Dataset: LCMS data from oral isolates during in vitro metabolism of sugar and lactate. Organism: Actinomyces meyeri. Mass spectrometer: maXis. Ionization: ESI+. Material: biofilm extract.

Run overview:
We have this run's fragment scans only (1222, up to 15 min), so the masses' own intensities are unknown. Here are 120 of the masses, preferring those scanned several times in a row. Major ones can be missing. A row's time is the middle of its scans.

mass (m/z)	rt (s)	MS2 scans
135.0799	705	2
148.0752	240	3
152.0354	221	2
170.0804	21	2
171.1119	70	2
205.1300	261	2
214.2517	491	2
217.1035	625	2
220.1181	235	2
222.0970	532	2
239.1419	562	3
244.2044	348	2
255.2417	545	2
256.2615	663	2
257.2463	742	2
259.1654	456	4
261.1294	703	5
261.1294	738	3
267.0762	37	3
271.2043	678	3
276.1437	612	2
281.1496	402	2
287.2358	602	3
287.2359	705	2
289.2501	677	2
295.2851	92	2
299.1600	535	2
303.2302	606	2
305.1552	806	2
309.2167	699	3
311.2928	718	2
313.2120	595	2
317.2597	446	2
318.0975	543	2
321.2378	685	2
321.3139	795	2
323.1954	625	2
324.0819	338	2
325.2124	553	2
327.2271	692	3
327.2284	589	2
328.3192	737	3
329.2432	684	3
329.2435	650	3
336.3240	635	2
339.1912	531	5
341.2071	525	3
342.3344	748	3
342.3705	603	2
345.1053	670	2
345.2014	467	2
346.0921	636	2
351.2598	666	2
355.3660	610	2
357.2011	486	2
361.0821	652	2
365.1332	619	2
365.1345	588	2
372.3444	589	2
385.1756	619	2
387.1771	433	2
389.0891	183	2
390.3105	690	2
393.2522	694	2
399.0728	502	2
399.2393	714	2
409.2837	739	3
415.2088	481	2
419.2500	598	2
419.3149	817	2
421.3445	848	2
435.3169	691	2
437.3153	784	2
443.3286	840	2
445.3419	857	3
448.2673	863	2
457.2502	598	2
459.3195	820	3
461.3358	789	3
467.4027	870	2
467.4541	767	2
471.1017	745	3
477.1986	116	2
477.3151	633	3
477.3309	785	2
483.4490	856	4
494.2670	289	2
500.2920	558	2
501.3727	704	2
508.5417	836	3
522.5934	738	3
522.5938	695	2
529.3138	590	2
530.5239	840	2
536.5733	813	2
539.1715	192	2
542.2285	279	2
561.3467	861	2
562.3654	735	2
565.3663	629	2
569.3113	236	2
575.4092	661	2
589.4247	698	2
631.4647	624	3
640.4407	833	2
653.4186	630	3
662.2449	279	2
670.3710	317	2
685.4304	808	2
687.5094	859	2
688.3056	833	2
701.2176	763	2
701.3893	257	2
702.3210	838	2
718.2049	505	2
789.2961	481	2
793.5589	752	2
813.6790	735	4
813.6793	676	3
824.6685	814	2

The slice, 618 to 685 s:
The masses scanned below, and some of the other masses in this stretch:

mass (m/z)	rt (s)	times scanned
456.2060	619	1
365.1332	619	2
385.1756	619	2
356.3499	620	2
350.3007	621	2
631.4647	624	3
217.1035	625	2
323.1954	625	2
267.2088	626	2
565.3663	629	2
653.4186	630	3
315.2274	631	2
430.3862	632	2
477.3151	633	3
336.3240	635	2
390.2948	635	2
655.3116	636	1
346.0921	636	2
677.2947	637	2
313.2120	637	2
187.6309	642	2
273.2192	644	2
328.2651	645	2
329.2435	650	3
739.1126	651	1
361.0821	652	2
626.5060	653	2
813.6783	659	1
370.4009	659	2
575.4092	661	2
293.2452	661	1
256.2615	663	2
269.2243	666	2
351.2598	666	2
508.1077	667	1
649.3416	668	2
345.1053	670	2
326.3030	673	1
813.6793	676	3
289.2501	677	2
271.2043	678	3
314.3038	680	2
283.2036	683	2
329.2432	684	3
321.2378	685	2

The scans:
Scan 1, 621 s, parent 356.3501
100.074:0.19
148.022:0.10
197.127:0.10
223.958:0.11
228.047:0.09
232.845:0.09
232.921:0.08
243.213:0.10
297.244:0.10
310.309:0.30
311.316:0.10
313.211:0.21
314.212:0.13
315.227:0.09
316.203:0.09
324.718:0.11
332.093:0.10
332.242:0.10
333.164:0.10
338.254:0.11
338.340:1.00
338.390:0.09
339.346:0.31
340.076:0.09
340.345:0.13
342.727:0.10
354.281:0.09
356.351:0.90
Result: Composition C22H46NO2+; not identified further. This scan alone may not settle the call. Confidence 0.90.
Assigned peaks: 100.074 C5H10NO+; 310.309 C20H40NO+ loss of C2H6O; 338.340 C22H44NO+ loss of H2O; 356.351 precursor

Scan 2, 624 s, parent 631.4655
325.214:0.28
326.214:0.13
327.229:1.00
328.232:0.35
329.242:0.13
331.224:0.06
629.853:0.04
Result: Best ion formula, uncertain: C40H64NaO4+. This scan alone may not settle the call. Confidence 0.70.
Assigned peaks: 329.242 C20H34NaO2+

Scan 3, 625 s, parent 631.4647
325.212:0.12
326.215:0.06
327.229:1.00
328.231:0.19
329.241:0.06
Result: Best ion formula, uncertain: C40H64NaO4+. Confidence 0.72.
Assigned peaks: 329.241 C20H34NaO2+

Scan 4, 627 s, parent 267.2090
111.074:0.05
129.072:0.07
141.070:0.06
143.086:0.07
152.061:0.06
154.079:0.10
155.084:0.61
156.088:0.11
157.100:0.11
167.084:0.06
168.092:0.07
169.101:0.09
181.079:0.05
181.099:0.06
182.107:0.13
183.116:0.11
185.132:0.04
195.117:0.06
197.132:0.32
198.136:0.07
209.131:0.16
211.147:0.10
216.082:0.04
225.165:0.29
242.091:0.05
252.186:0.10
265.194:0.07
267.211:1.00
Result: Best ion formula, uncertain: C20H27+. This scan alone may not settle the call. Confidence 0.79.
Assigned peaks: 141.070 C11H9+; 143.086 C11H11+; 155.084 C12H11+; 157.100 C12H13+; 167.084 C13H11+; 169.101 C13H13+ loss of C7H14; 183.116 C14H15+ loss of C6H12; 185.132 C14H17+ loss of C6H10; 195.117 C15H15+ loss of C5H12; 197.132 C15H17+ loss of C5H10; 209.131 C16H17+ loss of C4H10; 211.147 C16H19+ loss of C4H8; 225.165 C17H21+ loss of C3H6; 267.211 precursor

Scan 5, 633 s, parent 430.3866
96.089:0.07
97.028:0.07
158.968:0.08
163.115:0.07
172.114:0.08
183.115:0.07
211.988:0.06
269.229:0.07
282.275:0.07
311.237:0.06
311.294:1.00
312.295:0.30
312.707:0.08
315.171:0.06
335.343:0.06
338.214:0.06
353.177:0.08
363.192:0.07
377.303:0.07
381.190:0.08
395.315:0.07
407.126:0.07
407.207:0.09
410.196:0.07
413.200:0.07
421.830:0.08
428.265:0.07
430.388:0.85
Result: Best ion formula, uncertain: C25H52NO4+. This scan alone may not settle the call. Confidence 0.69.
Assigned peaks: 97.028 C5H5O2+; 282.275 C18H36NO+; 311.294 C20H39O2+; 430.388 precursor

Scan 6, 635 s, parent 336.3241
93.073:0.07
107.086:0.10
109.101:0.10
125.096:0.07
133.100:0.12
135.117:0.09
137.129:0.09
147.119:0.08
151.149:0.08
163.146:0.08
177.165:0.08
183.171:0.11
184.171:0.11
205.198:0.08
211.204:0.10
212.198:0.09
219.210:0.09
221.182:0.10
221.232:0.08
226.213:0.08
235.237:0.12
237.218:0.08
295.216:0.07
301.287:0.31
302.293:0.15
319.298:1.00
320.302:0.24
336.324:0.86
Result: Precursor loses H2O + NH3 to 301.287. Low-mass fragments fit 151.149 C11H19+. Ranked ion formulas (unconfirmed): C22H42NO+, score 0.34; C20H43NNaO+, score 0.16. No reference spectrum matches.

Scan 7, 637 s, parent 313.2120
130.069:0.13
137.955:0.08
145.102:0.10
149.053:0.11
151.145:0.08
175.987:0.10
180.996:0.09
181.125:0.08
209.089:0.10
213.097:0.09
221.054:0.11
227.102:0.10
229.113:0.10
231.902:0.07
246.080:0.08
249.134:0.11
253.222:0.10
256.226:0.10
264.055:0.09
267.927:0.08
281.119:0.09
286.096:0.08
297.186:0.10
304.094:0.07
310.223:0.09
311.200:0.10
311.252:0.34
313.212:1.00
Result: Formula: undetermined. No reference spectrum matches.

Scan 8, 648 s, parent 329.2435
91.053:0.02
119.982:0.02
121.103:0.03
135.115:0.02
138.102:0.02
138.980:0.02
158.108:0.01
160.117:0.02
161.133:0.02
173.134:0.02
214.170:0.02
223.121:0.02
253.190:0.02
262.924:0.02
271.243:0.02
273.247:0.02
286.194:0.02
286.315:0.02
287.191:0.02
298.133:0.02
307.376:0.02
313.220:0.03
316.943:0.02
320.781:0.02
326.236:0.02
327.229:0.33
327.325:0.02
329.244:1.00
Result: Low-mass fragments fit 121.103 C9H13+. Ranked ion formulas (unconfirmed): C17H33N2O4+, score 0.12. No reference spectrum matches.

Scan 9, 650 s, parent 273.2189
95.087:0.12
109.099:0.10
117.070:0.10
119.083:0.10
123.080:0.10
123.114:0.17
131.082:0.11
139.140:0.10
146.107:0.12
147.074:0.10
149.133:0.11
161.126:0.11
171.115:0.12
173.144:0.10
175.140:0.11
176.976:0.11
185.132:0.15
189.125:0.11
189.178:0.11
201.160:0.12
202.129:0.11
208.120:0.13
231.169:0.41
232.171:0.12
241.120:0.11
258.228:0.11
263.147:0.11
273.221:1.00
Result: Precursor loses C3H6 to 231.169. Low-mass fragments fit 149.133 C11H17+, 95.087 C7H11+. Formula: undetermined. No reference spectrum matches.

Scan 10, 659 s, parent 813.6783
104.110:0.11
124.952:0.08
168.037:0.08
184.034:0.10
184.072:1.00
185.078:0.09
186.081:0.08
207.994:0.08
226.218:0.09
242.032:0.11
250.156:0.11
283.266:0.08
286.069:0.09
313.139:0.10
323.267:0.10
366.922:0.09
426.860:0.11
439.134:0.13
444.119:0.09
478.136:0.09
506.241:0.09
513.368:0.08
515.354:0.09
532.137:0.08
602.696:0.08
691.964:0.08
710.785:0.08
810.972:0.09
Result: Best ion formula, uncertain: C47H94N2O6P+. This scan alone may not settle the call. Confidence 0.68.
Assigned peaks: 184.072 C5H15NO4P+; 226.218 C14H28NO+; 283.266 C18H35O2+; 513.368 C29H54O5P+

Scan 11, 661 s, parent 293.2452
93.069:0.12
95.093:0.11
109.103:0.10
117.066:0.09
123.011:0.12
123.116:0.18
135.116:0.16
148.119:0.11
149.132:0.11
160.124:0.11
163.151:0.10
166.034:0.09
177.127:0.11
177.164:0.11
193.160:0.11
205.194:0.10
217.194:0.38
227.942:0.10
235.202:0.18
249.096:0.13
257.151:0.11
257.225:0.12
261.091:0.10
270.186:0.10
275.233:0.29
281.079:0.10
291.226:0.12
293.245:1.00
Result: Precursor loses H2O to 275.233, 2 H2O to 257.225. Formula: undetermined. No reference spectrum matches.

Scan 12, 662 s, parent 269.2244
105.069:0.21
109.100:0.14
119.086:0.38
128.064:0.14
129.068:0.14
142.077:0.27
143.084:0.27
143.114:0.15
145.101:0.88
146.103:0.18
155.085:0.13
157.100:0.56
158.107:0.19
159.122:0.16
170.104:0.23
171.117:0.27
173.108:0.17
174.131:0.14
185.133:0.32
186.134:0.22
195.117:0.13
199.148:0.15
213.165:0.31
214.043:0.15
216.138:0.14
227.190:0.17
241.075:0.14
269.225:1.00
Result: Best ion formula, uncertain: C20H29+. This scan alone may not settle the call. Confidence 0.83.
Assigned peaks: 105.069 C8H9+; 109.100 C8H13+; 119.086 C9H11+; 129.068 C10H9+; 143.084 C11H11+; 145.101 C11H13+; 155.085 C12H11+; 157.100 C12H13+; 171.117 C13H15+ loss of C7H14; 185.133 C14H17+ loss of C6H12; 199.148 C15H19+ loss of C5H10; 213.165 C16H21+ loss of C4H8; 269.225 precursor

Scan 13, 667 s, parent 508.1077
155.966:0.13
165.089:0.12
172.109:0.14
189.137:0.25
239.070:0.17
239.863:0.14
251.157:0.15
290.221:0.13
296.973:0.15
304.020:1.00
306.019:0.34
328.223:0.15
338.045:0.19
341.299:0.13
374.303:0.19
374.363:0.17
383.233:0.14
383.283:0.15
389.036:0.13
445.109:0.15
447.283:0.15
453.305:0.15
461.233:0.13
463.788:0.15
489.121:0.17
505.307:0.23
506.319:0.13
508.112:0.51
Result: Ranked ion formulas (unconfirmed): C15H27NO16P+, score 0.10. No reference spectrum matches.

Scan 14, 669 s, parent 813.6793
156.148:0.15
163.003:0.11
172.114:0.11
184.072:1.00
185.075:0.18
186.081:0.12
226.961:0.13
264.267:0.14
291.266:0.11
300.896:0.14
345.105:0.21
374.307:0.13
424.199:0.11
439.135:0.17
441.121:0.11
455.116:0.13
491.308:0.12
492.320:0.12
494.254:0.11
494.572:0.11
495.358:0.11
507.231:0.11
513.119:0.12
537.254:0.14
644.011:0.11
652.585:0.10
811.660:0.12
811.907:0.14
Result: Best ion formula, uncertain: C47H94N2O6P+. This scan alone may not settle the call.

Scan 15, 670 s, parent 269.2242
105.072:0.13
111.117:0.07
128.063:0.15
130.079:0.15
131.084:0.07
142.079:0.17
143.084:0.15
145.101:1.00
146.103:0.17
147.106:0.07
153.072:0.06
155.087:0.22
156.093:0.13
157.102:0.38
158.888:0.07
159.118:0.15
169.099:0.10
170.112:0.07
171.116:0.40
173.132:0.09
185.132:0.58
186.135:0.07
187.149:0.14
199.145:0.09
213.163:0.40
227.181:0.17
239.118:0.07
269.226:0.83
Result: Composition C20H29+; not identified further. Confidence 1.00.
Assigned peaks: 111.117 C8H15+; 143.084 C11H11+; 145.101 C11H13+; 155.087 C12H11+; 157.102 C12H13+; 159.118 C12H15+; 169.099 C13H13+; 171.116 C13H15+ loss of C7H14; 173.132 C13H17+ loss of C7H12; 185.132 C14H17+ loss of C6H12; 187.149 C14H19+ loss of C6H10; 213.163 C16H21+ loss of C4H8; 227.181 C17H23+ loss of C3H6; 269.226 precursor

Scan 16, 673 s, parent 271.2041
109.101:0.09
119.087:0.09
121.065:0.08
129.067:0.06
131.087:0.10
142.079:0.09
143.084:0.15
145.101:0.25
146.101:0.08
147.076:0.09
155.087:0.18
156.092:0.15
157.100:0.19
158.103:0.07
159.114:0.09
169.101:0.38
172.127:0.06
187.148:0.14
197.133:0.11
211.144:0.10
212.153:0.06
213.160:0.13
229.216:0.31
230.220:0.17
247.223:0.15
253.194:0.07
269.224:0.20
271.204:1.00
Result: Best ion formula, uncertain: C19H27O+. This scan alone may not settle the call.

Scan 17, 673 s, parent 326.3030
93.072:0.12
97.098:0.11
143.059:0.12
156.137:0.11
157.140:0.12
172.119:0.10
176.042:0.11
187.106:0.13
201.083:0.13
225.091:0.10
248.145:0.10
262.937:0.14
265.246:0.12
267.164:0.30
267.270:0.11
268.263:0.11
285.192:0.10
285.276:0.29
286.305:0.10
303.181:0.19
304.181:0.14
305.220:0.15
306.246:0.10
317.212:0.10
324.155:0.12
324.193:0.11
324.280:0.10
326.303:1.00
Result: Best ion formula, uncertain: C20H40NO2+. This scan alone may not settle the call. Some main peaks are unassigned, so the spectrum may be mixed.

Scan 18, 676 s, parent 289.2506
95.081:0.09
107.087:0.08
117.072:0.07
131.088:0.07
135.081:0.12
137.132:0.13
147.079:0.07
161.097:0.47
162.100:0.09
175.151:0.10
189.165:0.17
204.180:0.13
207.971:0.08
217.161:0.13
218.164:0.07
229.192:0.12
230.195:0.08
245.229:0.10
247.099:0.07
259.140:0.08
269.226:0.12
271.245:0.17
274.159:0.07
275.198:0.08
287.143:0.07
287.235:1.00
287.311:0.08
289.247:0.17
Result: Low-mass fragments fit 107.087 C8H11+. Ranked ion formulas (unconfirmed): C20H33O+, score 0.30. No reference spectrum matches.

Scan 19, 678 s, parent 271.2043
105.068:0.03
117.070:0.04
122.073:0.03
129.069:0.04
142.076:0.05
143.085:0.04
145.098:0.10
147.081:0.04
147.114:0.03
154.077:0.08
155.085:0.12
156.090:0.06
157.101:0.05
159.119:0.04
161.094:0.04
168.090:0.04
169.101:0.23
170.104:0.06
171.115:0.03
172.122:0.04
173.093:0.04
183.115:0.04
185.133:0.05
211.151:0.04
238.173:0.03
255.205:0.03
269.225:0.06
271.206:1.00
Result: Best ion formula, uncertain: C19H27O+. This scan alone may not settle the call. Confidence 0.76.
Assigned peaks: 105.068 C8H9+; 117.070 C9H9+; 129.069 C10H9+; 143.085 C11H11+; 147.081 C10H11O+; 155.085 C12H11+; 157.101 C12H13+; 169.101 C13H13+; 171.115 C13H15+; 183.115 C14H15+ loss of C5H12O; 185.133 C14H17+ loss of C5H10O; 271.206 precursor

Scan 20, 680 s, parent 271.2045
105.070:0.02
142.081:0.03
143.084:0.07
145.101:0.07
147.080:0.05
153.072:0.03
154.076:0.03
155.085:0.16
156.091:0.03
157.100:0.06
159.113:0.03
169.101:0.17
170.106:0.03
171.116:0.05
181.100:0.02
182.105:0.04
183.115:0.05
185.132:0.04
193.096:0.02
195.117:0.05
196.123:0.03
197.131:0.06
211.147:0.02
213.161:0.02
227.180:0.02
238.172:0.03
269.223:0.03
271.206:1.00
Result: Ion C19H27O+, likely [M+H]+ of C19H26O; structure open. This scan alone may not settle the call. Confidence 0.71.
Assigned peaks: 105.070 C8H9+; 143.084 C11H11+; 145.101 C11H13+; 147.080 C10H11O+; 155.085 C12H11+; 157.100 C12H13+; 169.101 C13H13+; 171.116 C13H15+; 183.115 C14H15+ loss of C5H12O; 185.132 C14H17+ loss of C5H10O; 197.131 C15H17+ loss of C4H10O; 211.147 C16H19+ loss of C3H8O; 227.180 C17H23+ loss of C2H4O; 271.206 precursor

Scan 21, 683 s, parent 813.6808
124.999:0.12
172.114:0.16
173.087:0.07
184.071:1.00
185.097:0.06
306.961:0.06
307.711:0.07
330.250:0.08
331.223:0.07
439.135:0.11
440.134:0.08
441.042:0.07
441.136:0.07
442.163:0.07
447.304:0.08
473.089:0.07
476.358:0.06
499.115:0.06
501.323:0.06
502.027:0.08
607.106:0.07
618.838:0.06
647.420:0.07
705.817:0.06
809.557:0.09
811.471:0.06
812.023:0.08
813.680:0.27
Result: Tentatively the lipid SM 42:2;O2 (C47H93N2O6P, [M+H]+). This scan alone may not settle the call. Confidence 0.64.
Assigned peaks: 184.071 C5H15NO4P+; 185.097 C13H13O+; 813.680 precursor

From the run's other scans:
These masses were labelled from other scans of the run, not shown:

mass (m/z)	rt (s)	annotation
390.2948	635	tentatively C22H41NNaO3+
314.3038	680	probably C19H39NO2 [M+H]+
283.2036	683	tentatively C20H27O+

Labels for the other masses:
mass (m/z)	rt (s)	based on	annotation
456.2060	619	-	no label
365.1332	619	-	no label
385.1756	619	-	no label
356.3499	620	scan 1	probably C22H46NO2+
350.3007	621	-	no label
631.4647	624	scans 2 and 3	tentatively C40H64NaO4+
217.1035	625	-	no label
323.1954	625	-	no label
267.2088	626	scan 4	tentatively C20H27+
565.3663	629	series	likely a PEG-type polymer or detergent, in a series 44.026 Da apart in neutral mass
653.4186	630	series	likely a PEG-type polymer or detergent, in a series 44.026 Da apart in neutral mass
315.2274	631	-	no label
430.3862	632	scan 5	tentatively C25H52NO4+
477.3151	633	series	likely a PEG-type polymer or detergent, in a series 44.026 Da apart in neutral mass
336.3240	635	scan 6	no label
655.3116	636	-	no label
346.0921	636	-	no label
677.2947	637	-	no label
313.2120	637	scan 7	no label
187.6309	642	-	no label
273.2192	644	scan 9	no label
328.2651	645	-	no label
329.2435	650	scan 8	no label
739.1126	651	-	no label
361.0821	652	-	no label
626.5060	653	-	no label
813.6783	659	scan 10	tentatively C47H94N2O6P+
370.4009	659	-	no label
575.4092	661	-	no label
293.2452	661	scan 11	no label
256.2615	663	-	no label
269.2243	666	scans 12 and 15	tentatively C20H29+
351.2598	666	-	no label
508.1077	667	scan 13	no label
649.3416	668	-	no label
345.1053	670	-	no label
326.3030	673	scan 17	tentatively C20H40NO2+ (the spectrum may be mixed)
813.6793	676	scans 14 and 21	tentatively SM 42:2;O2, C47H93N2O6P [M+H]+
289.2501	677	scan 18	no label
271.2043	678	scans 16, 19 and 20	probably C19H26O [M+H]+
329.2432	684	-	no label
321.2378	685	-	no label